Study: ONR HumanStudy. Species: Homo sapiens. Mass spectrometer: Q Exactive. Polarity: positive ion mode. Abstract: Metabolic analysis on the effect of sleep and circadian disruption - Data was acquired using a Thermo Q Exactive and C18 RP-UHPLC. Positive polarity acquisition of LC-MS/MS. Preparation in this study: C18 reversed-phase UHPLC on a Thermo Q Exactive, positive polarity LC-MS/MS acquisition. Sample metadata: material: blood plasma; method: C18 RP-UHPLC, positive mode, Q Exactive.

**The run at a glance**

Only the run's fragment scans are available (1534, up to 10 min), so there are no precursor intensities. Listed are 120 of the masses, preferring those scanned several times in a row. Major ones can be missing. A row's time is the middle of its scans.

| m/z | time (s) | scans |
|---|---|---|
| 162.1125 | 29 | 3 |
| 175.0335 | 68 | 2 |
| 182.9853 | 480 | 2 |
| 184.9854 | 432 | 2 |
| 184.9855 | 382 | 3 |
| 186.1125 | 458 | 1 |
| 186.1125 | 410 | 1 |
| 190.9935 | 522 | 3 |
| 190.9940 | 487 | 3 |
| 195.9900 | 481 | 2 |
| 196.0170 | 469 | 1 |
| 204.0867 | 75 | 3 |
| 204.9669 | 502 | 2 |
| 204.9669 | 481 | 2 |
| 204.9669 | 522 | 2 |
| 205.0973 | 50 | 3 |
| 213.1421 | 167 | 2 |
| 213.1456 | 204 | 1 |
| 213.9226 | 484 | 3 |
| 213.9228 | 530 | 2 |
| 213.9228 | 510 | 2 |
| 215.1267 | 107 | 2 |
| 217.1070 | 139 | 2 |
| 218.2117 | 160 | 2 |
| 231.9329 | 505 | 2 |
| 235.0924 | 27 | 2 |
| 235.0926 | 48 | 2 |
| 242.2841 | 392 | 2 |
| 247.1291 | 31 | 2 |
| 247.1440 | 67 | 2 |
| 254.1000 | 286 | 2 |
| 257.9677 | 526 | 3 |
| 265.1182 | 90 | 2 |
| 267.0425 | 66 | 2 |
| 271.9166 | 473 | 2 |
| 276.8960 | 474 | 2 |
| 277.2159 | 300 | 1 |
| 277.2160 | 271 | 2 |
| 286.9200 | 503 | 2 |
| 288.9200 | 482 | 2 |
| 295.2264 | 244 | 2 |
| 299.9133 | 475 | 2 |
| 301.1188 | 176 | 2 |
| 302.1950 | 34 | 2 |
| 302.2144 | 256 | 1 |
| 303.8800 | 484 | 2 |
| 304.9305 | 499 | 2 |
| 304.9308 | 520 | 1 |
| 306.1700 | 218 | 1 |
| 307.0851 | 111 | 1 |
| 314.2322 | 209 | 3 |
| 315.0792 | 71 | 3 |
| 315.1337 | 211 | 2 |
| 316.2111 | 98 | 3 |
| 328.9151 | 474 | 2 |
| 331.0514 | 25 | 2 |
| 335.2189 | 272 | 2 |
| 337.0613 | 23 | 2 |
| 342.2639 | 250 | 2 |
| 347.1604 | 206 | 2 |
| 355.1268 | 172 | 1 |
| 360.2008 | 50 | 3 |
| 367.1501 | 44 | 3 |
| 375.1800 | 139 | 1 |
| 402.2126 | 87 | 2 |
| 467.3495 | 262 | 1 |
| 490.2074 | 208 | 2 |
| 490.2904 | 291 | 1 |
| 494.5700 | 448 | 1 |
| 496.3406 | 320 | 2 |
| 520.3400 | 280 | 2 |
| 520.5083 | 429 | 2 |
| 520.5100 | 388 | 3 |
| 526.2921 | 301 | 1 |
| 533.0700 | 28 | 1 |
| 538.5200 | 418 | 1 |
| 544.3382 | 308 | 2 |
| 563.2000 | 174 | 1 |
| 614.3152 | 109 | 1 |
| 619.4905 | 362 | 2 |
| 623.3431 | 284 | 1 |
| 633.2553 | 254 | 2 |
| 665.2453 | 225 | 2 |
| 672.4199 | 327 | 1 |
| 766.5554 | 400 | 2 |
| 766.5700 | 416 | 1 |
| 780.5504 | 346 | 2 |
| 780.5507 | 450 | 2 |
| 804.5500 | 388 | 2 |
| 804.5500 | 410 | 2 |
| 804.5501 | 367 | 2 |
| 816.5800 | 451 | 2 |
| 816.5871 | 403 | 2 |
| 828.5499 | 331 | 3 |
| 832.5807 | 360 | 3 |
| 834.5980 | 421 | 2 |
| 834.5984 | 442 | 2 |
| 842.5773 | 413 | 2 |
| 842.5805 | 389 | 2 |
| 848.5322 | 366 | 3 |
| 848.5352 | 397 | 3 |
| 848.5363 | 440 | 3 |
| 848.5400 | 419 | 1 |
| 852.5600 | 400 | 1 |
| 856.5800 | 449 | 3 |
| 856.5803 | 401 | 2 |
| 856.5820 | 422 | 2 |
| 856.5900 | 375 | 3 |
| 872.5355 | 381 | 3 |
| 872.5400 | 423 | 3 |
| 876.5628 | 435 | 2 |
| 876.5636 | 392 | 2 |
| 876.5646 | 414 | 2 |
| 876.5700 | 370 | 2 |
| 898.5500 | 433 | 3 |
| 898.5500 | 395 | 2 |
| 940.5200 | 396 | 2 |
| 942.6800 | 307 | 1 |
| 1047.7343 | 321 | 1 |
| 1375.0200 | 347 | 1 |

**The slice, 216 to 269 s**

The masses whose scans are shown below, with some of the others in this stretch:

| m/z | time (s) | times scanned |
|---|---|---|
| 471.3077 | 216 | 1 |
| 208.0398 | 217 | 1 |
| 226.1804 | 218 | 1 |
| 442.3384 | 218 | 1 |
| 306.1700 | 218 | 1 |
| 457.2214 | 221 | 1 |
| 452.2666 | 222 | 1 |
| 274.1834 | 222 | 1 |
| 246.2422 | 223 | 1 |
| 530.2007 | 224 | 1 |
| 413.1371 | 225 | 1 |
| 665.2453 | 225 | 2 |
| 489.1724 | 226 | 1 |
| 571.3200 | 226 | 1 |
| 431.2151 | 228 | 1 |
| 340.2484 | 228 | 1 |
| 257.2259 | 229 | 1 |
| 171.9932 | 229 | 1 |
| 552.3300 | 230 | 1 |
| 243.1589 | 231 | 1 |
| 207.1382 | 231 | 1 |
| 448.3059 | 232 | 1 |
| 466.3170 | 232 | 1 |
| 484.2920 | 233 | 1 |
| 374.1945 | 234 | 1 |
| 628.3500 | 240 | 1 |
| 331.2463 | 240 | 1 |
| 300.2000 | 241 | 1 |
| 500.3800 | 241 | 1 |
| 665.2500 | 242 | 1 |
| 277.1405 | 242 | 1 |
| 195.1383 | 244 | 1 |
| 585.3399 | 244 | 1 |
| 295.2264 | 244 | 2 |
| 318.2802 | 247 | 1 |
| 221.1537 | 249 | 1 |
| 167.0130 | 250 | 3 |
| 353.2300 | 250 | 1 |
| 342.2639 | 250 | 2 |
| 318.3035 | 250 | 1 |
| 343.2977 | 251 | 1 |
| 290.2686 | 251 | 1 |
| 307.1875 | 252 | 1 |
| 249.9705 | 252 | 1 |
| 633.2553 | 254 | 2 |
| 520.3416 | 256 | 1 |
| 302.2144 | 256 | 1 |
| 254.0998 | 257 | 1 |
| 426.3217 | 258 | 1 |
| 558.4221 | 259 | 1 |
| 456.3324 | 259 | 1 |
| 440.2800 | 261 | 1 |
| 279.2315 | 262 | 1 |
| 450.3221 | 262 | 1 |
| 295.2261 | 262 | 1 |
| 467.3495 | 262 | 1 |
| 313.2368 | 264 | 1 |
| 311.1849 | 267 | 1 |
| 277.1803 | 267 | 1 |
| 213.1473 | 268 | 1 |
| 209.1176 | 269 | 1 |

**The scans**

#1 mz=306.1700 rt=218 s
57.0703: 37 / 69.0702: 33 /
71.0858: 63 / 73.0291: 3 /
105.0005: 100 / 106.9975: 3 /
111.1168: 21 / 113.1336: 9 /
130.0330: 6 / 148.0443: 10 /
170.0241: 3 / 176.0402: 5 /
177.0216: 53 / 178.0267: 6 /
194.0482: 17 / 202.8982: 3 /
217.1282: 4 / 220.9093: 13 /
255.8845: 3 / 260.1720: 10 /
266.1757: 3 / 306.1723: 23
By mass alone: 111.1168 C8H15+, 71.0858 C5H11+, 69.0702 C5H9+, 57.0703 C4H9+. Formula: undetermined. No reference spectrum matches.

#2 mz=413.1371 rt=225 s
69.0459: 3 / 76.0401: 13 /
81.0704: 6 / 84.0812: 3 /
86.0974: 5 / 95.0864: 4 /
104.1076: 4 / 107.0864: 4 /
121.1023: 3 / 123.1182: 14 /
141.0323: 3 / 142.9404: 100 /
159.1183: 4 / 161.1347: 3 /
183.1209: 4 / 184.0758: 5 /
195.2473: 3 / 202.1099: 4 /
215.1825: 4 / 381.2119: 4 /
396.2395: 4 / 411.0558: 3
By mass alone: 81.0704 C6H9+, 76.0401 C2H6NO2+. Formula: undetermined. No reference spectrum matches.

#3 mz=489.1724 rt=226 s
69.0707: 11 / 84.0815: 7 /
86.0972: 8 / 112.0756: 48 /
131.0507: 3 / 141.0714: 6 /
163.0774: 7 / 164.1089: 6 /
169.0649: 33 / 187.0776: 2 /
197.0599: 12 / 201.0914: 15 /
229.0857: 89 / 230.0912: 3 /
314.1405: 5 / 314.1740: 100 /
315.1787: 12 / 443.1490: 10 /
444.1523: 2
By mass alone: 86.0972 C5H12N+, 84.0815 C5H10N+, 69.0707 C5H9+. Formula: undetermined. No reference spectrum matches.

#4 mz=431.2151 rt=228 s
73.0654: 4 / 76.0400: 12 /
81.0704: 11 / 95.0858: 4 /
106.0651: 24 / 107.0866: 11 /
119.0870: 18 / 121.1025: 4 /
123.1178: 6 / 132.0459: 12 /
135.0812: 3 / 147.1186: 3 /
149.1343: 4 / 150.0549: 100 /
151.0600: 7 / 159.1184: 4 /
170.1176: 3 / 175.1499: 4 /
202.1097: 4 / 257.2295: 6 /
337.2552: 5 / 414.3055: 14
By mass alone: 123.1178 C9H15+, 106.0651 C7H8N+, 81.0704 C6H9+, 76.0400 C2H6NO2+. Formula: undetermined. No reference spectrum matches.

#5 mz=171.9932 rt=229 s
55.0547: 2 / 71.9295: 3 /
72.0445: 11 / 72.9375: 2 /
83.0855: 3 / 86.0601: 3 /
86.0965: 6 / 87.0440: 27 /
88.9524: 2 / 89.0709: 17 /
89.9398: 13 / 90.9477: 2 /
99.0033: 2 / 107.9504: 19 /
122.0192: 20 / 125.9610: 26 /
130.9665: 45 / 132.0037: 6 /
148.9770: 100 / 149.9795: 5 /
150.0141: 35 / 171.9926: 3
Reads as inorganic or metal-containing ion. This scan alone may not settle the call.

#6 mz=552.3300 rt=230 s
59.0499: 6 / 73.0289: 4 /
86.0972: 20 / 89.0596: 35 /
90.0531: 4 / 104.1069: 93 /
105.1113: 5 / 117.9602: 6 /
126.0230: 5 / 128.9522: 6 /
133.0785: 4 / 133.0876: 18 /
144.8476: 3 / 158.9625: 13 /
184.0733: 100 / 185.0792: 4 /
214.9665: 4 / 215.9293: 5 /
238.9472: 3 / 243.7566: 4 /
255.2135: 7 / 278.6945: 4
A weak lead: LPC 18:2;O2, C26H50NO9P, [M+H]+.
Peaks: 59.0499 C3H7O+; 73.0289 C3H5O2+; 86.0972 C5H12N+; 89.0596 C4H9O2+; 104.1069 C5H14NO+; 133.0876 C9H11N+•; 184.0733 C5H15NO4P+

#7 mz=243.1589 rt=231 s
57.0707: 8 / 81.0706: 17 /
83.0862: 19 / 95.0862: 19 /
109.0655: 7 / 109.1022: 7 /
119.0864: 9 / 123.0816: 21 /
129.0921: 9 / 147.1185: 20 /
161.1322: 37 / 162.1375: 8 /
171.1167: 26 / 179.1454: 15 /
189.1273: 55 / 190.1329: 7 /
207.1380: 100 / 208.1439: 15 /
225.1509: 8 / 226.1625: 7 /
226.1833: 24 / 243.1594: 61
Ion C13H23O4+, likely [M+H]+ of C13H22O4; structure open.
Peaks: 57.0707 C4H9+; 81.0706 C6H9+; 83.0862 C6H11+; 95.0862 C7H11+; 109.0655 C7H9O+; 109.1022 C8H13+; 119.0864 C9H11+; 161.1322 C12H17+; 171.1167 C13H15+; 189.1273 C13H17O+ (loss of 3 H2O); 207.1380 C13H19O2+ (loss of 2 H2O); 243.1594 C13H23O4+ (precursor)

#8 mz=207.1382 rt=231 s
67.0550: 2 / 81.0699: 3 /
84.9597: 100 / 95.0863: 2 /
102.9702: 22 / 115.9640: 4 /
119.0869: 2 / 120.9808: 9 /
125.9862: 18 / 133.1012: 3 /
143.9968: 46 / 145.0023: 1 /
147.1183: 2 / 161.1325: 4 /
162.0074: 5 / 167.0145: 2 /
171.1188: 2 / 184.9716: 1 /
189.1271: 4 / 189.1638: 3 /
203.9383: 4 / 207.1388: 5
The ion is C13H19O2+. Another ion of the same compound would help confirm this. Some main peaks are unassigned, so the spectrum may be mixed.

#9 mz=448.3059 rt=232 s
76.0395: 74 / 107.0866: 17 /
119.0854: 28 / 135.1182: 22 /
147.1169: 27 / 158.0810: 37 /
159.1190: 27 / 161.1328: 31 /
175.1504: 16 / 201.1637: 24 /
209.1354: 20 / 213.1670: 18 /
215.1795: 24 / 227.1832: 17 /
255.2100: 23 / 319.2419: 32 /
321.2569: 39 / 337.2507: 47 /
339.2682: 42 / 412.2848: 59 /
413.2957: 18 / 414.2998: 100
The ion is C26H42NO5+. Class: Steroids and steroid derivatives.
Peaks: 76.0395 C2H6NO2+; 119.0854 C9H11+; 147.1169 C11H15+; 158.0810 C7H12NO3+; 161.1328 C12H17+; 201.1637 C15H21+; 215.1795 C16H23+; 255.2100 C19H27+; 319.2419 C24H31+; 321.2569 C24H33+; 337.2507 C24H33O+; 339.2682 C24H35O+; 412.2848 C26H38NO3+ (loss of 2 H2O)

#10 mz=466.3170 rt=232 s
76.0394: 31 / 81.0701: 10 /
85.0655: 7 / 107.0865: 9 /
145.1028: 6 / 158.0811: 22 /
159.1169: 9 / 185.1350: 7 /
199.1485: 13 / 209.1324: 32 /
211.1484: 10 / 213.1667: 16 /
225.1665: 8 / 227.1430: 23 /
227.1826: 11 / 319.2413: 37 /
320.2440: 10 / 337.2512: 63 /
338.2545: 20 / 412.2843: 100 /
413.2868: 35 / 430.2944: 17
Level 2: glycocholic acid | C26H43NO6 | [M+H]+ | CC(CCC(=O)NCC(=O)O)C1CCC2C3C(O)CC4CC(O)CCC4(C)C3CC(O)C12C. Compound class: Lipids and lipid-like molecules / Steroids and steroid derivatives.
Peaks: 76.0394 C2H6NO2+; 81.0701 C6H9+; 85.0655 C5H9O+; 107.0865 C8H11+; 158.0811 C7H12NO3+ from *C(C)CCC(=O)NCC(=O)O; 159.1169 C12H15+; 199.1485 C15H19+; 209.1324 C16H17+; 211.1484 C16H19+; 227.1430 C16H19O+; 319.2413 C24H31+; 337.2512 C24H33O+; 412.2843 C26H38NO3+ (loss of 3 H2O); 430.2944 C26H40NO4+ (loss of 2 H2O)

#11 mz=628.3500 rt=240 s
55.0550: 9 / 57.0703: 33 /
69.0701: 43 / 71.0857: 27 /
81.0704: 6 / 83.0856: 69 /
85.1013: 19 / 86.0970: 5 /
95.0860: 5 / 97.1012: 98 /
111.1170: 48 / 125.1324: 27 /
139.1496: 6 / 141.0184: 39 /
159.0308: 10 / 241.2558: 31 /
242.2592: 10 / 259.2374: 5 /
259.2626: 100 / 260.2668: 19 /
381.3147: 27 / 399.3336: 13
Ion C28H54NO14+, likely [M+NH4]+ of C28H50O14; structure open. Class: Fatty Acyls.
Peaks: 55.0550 C4H7+; 57.0703 C4H9+; 69.0701 C5H9+; 71.0857 C5H11+; 81.0704 C6H9+; 83.0856 C6H11+; 85.1013 C6H13+; 95.0860 C7H11+; 97.1012 C7H13+; 111.1170 C8H15+; 125.1324 C9H17+; 141.0184 C6H5O4+; 259.2626 C16H35O2+; 381.3147 C27H41O+

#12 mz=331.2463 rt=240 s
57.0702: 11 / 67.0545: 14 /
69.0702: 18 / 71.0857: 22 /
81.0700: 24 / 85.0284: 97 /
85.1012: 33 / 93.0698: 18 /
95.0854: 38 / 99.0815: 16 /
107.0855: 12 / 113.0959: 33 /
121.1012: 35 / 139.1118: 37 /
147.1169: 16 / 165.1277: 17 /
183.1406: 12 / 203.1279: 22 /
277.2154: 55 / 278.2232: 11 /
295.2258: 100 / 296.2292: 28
Ion C18H35O5+, likely [M+H]+ of C18H34O5; structure open.
Peaks: 57.0702 C4H9+; 67.0545 C5H7+; 69.0702 C5H9+; 71.0857 C5H11+; 81.0700 C6H9+; 85.0284 C4H5O2+; 85.1012 C6H13+; 93.0698 C7H9+; 95.0854 C7H11+; 99.0815 C6H11O+; 107.0855 C8H11+; 113.0959 C7H13O+; 121.1012 C9H13+; 139.1118 C9H15O+; 147.1169 C11H15+; 165.1277 C11H17O+; 203.1279 C10H19O4+; 277.2154 C18H29O2+ (loss of 3 H2O); 278.2232 C18H30O2+•; 295.2258 C18H31O3+ (loss of 2 H2O)

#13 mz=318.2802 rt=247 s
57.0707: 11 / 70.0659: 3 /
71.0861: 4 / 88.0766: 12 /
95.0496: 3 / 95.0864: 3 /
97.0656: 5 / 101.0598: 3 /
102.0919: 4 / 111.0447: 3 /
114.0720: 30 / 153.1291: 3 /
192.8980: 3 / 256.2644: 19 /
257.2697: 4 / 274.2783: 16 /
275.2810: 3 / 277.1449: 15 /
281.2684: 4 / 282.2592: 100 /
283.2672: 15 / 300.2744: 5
Losses from the precursor: 2 H2O to 282.2592. By mass alone: 97.0656 C6H9O+, 88.0766 C4H10NO+, 57.0707 C4H9+. Formula: undetermined. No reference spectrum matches.

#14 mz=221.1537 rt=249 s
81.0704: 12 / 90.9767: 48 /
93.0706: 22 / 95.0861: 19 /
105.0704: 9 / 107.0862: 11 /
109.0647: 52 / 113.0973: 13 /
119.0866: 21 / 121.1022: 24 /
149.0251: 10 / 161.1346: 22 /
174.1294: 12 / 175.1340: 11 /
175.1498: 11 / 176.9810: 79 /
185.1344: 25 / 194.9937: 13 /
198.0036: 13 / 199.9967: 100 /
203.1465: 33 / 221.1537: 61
The ion is C14H21O2+. This scan alone may not settle the call.

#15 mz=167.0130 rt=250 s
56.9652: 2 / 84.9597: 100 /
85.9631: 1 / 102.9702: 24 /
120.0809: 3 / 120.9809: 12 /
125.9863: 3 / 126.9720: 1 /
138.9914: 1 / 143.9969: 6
Reads as inorganic or metal-containing ion.

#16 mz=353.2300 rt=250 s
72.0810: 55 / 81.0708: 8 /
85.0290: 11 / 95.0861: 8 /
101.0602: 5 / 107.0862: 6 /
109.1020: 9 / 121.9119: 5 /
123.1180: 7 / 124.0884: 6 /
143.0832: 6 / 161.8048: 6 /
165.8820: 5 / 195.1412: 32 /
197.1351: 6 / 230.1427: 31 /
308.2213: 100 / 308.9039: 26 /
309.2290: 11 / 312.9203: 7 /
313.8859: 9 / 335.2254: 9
By mass alone: 109.1020 C8H13+, 107.0862 C8H11+, 101.0602 C5H9O2+, 95.0861 C7H11+, 85.0290 C4H5O2+, 81.0708 C6H9+, 72.0810 C4H10N+. Formula: undetermined. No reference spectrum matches.

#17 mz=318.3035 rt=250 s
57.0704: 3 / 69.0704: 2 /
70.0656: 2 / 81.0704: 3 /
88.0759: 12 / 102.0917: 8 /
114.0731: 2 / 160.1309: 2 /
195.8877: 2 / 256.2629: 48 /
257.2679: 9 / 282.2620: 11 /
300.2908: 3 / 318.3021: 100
By mass alone: 102.0917 C5H12NO+, 88.0759 C4H10NO+, 81.0704 C6H9+, 70.0656 C4H8N+, 57.0704 C4H9+. Formula: undetermined. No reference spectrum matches.

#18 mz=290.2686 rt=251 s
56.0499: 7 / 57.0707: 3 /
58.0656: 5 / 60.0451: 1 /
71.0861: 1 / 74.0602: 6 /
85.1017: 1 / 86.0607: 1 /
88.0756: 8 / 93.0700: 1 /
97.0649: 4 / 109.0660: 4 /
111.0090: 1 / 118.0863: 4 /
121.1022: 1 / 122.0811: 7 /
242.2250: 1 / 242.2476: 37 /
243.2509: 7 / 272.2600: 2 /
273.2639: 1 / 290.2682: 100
Ion C16H36NO3+, likely [M+H]+ of C16H35NO3; structure open. Class: Organonitrogen compounds.
Peaks: 56.0499 C3H6N+; 57.0707 C4H9+; 58.0656 C3H8N+; 74.0602 C3H8NO+; 88.0756 C4H10NO+; 97.0649 C6H9O+; 118.0863 C5H12NO2+; 122.0811 C4H12NO3+; 242.2476 C15H32NO+ (loss of CH4O2); 272.2600 C16H34NO2+ (loss of H2O); 290.2682 C16H36NO3+ (precursor)
Ranked candidates for C16H35NO3 [M+H]+: 49% N,N-bis(2-hydroxyethyl)dodecan-1-amine oxide, CCCCCCCCCCCC[N+]([O-])(CCO)CCO; 51% none of these

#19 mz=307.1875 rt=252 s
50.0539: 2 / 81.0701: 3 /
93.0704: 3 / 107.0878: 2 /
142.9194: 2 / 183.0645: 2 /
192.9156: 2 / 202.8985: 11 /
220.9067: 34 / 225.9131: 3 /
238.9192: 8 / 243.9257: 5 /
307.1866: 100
By mass alone: 93.0704 C7H9+, 81.0701 C6H9+. Formula: undetermined. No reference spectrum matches.

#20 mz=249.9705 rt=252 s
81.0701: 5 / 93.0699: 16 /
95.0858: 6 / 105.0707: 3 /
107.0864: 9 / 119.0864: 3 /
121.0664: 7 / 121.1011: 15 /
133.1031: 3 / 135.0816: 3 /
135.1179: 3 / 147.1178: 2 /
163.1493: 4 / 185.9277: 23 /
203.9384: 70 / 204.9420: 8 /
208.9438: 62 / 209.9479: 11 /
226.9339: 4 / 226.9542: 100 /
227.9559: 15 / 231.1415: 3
Formula: undetermined. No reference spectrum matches.

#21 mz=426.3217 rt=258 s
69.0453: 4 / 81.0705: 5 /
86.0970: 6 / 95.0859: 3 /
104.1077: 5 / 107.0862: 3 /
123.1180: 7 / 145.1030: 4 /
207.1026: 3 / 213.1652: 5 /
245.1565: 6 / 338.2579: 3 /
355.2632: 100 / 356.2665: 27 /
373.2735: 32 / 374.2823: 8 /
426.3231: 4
The ion is C24H44NO5+. Class: Steroids and steroid derivatives.
Peaks: 81.0705 C6H9+; 355.2632 C24H35O2+; 373.2735 C24H37O3+ (loss of 2 H2O + NH3); 426.3231 C24H44NO5+ (precursor)

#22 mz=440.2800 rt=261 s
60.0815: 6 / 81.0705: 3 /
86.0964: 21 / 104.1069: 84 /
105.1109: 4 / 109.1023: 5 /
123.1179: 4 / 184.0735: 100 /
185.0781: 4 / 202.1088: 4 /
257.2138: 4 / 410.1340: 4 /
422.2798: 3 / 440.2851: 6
Level 3: C20H42NO7P | [M+H]+ | LPC 12:0 or isomer. Belongs to lysophosphatidylcholine.
Peaks: 86.0964 C5H12N+; 104.1069 C5H14NO+; 184.0735 C5H15NO4P+

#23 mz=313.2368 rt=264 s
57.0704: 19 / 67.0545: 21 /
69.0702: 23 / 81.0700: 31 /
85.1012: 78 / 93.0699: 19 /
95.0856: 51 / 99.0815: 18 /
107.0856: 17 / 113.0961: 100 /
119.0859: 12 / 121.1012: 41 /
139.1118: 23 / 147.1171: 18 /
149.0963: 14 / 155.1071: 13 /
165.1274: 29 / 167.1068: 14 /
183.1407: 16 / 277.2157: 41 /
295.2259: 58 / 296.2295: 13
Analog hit: FA 18:1;O2 | [M+H-H2O]+ | delta +15.9949 | +O. Ion formula C18H33O4+. Reads as an extra oxygen (hydroxylated or oxidized form). Treat the relationship as a lead only.
Peaks: 57.0704 C4H9+; 67.0545 C5H7+; 69.0702 C5H9+; 81.0700 C6H9+; 85.1012 C6H13+; 93.0699 C7H9+; 95.0856 C7H11+; 99.0815 C6H11O+; 107.0856 C8H11+; 113.0961 C7H13O+; 119.0859 C9H11+; 121.1012 C9H13+; 139.1118 C9H15O+; 147.1171 C11H15+; 149.0963 C10H13O+; 165.1274 C11H17O+; 167.1068 C10H15O2+; 277.2157 C18H29O2+ (loss of 2 H2O); 295.2259 C18H31O3+ (loss of H2O)

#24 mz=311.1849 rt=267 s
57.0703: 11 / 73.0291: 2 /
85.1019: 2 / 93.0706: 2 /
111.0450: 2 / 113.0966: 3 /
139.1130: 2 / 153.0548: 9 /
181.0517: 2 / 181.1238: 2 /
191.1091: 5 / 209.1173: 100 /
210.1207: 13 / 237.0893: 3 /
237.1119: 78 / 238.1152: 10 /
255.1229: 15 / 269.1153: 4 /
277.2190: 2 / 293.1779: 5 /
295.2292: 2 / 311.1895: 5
Best ion formula, uncertain: C17H27O5+.
Peaks: 57.0703 C4H9+; 153.0548 C8H9O3+; 209.1173 C12H17O3+; 237.1119 C13H17O4+ (loss of C4H10O); 255.1229 C13H19O5+ (loss of C4H8)

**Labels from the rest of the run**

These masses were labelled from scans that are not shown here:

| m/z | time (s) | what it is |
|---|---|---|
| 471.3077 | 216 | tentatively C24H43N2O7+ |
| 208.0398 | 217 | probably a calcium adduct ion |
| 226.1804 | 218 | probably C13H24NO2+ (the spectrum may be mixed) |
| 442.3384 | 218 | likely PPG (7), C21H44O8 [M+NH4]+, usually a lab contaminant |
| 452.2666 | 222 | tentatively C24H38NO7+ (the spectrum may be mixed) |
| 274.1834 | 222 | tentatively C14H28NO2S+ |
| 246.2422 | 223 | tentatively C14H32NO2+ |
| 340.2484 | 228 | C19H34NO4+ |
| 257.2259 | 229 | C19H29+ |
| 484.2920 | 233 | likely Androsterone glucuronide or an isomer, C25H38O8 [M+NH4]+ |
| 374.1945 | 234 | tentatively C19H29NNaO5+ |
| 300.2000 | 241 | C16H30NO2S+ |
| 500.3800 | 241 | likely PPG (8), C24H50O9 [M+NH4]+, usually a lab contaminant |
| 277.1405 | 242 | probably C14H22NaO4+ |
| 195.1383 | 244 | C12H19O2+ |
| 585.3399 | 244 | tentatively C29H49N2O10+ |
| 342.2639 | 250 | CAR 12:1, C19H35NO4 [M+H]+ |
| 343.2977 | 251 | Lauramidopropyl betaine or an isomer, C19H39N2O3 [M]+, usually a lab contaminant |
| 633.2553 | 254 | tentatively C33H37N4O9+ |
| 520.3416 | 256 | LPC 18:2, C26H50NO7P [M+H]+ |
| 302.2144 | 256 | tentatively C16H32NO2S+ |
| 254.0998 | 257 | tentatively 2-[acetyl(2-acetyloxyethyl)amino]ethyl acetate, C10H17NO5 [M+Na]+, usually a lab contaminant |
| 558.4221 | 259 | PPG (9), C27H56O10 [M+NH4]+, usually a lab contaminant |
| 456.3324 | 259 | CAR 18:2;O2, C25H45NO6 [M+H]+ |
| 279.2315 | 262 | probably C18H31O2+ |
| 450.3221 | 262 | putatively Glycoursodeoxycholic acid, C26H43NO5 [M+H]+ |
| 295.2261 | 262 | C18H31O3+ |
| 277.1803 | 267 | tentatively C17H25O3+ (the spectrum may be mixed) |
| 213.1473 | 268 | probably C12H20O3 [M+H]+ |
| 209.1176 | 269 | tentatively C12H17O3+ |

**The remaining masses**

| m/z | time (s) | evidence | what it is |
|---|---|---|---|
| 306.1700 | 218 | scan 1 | unknown |
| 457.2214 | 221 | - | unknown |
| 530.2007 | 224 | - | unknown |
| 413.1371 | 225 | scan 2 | unknown |
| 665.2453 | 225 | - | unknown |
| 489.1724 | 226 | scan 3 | unknown |
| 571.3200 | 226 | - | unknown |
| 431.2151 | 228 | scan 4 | unknown |
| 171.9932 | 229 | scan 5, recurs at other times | probably an inorganic or metal-containing ion (perhaps background, or a peak's tail) |
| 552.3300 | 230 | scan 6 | tentatively LPC 18:2;O2, C26H50NO9P [M+H]+ |
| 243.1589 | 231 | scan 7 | probably C13H22O4 [M+H]+ |
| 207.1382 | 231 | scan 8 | probably C13H19O2+ (the spectrum may be mixed) |
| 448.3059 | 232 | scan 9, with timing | probably [M+H-H2O]+ of the molecule that gives 466.3170 (putatively glycocholic acid) |
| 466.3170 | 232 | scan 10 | putatively glycocholic acid, C26H43NO6 [M+H]+ |
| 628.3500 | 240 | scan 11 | probably C28H50O14 [M+NH4]+ |
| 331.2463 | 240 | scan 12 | probably C18H34O5 [M+H]+ |
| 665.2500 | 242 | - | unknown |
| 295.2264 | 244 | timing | probably [M+H-2H2O]+ of the molecule that gives 331.2463 (C18H34O5) |
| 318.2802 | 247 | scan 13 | unknown |
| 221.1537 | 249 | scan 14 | probably C14H21O2+ |
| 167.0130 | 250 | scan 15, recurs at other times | probably an inorganic or metal-containing ion (perhaps background, or a peak's tail) |
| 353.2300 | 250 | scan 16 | unknown |
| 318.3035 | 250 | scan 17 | unknown |
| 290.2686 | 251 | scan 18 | probably C16H35NO3 [M+H]+ |
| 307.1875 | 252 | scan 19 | unknown |
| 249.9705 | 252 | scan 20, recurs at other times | unknown (perhaps background, or a peak's tail) |
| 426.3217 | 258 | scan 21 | C24H44NO5+ |
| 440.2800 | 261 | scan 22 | tentatively LPC 12:0 or an isomer, C20H42NO7P [M+H]+, often an added standard |
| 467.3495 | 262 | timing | probably [M+NH4]+ of the molecule that gives 450.3221 (putatively Glycoursodeoxycholic acid) |
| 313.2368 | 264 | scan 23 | C18H33O4+ |
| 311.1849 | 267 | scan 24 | tentatively C17H27O5+ |

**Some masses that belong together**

- At 232 s, 2 masses probably come from one molecule, putatively glycocholic acid (C26H43NO6): 466.3170 [M+H]+ and 448.3059 [M+H-H2O]+.
- At 240 s, 2 masses probably come from one molecule, C18H34O5: 331.2463 [M+H]+ and 295.2264 [M+H-2H2O]+.
- At 262 s, 2 masses probably come from one molecule, putatively Glycoursodeoxycholic acid (C26H43NO5): 450.3221 [M+H]+ and 467.3495 [M+NH4]+.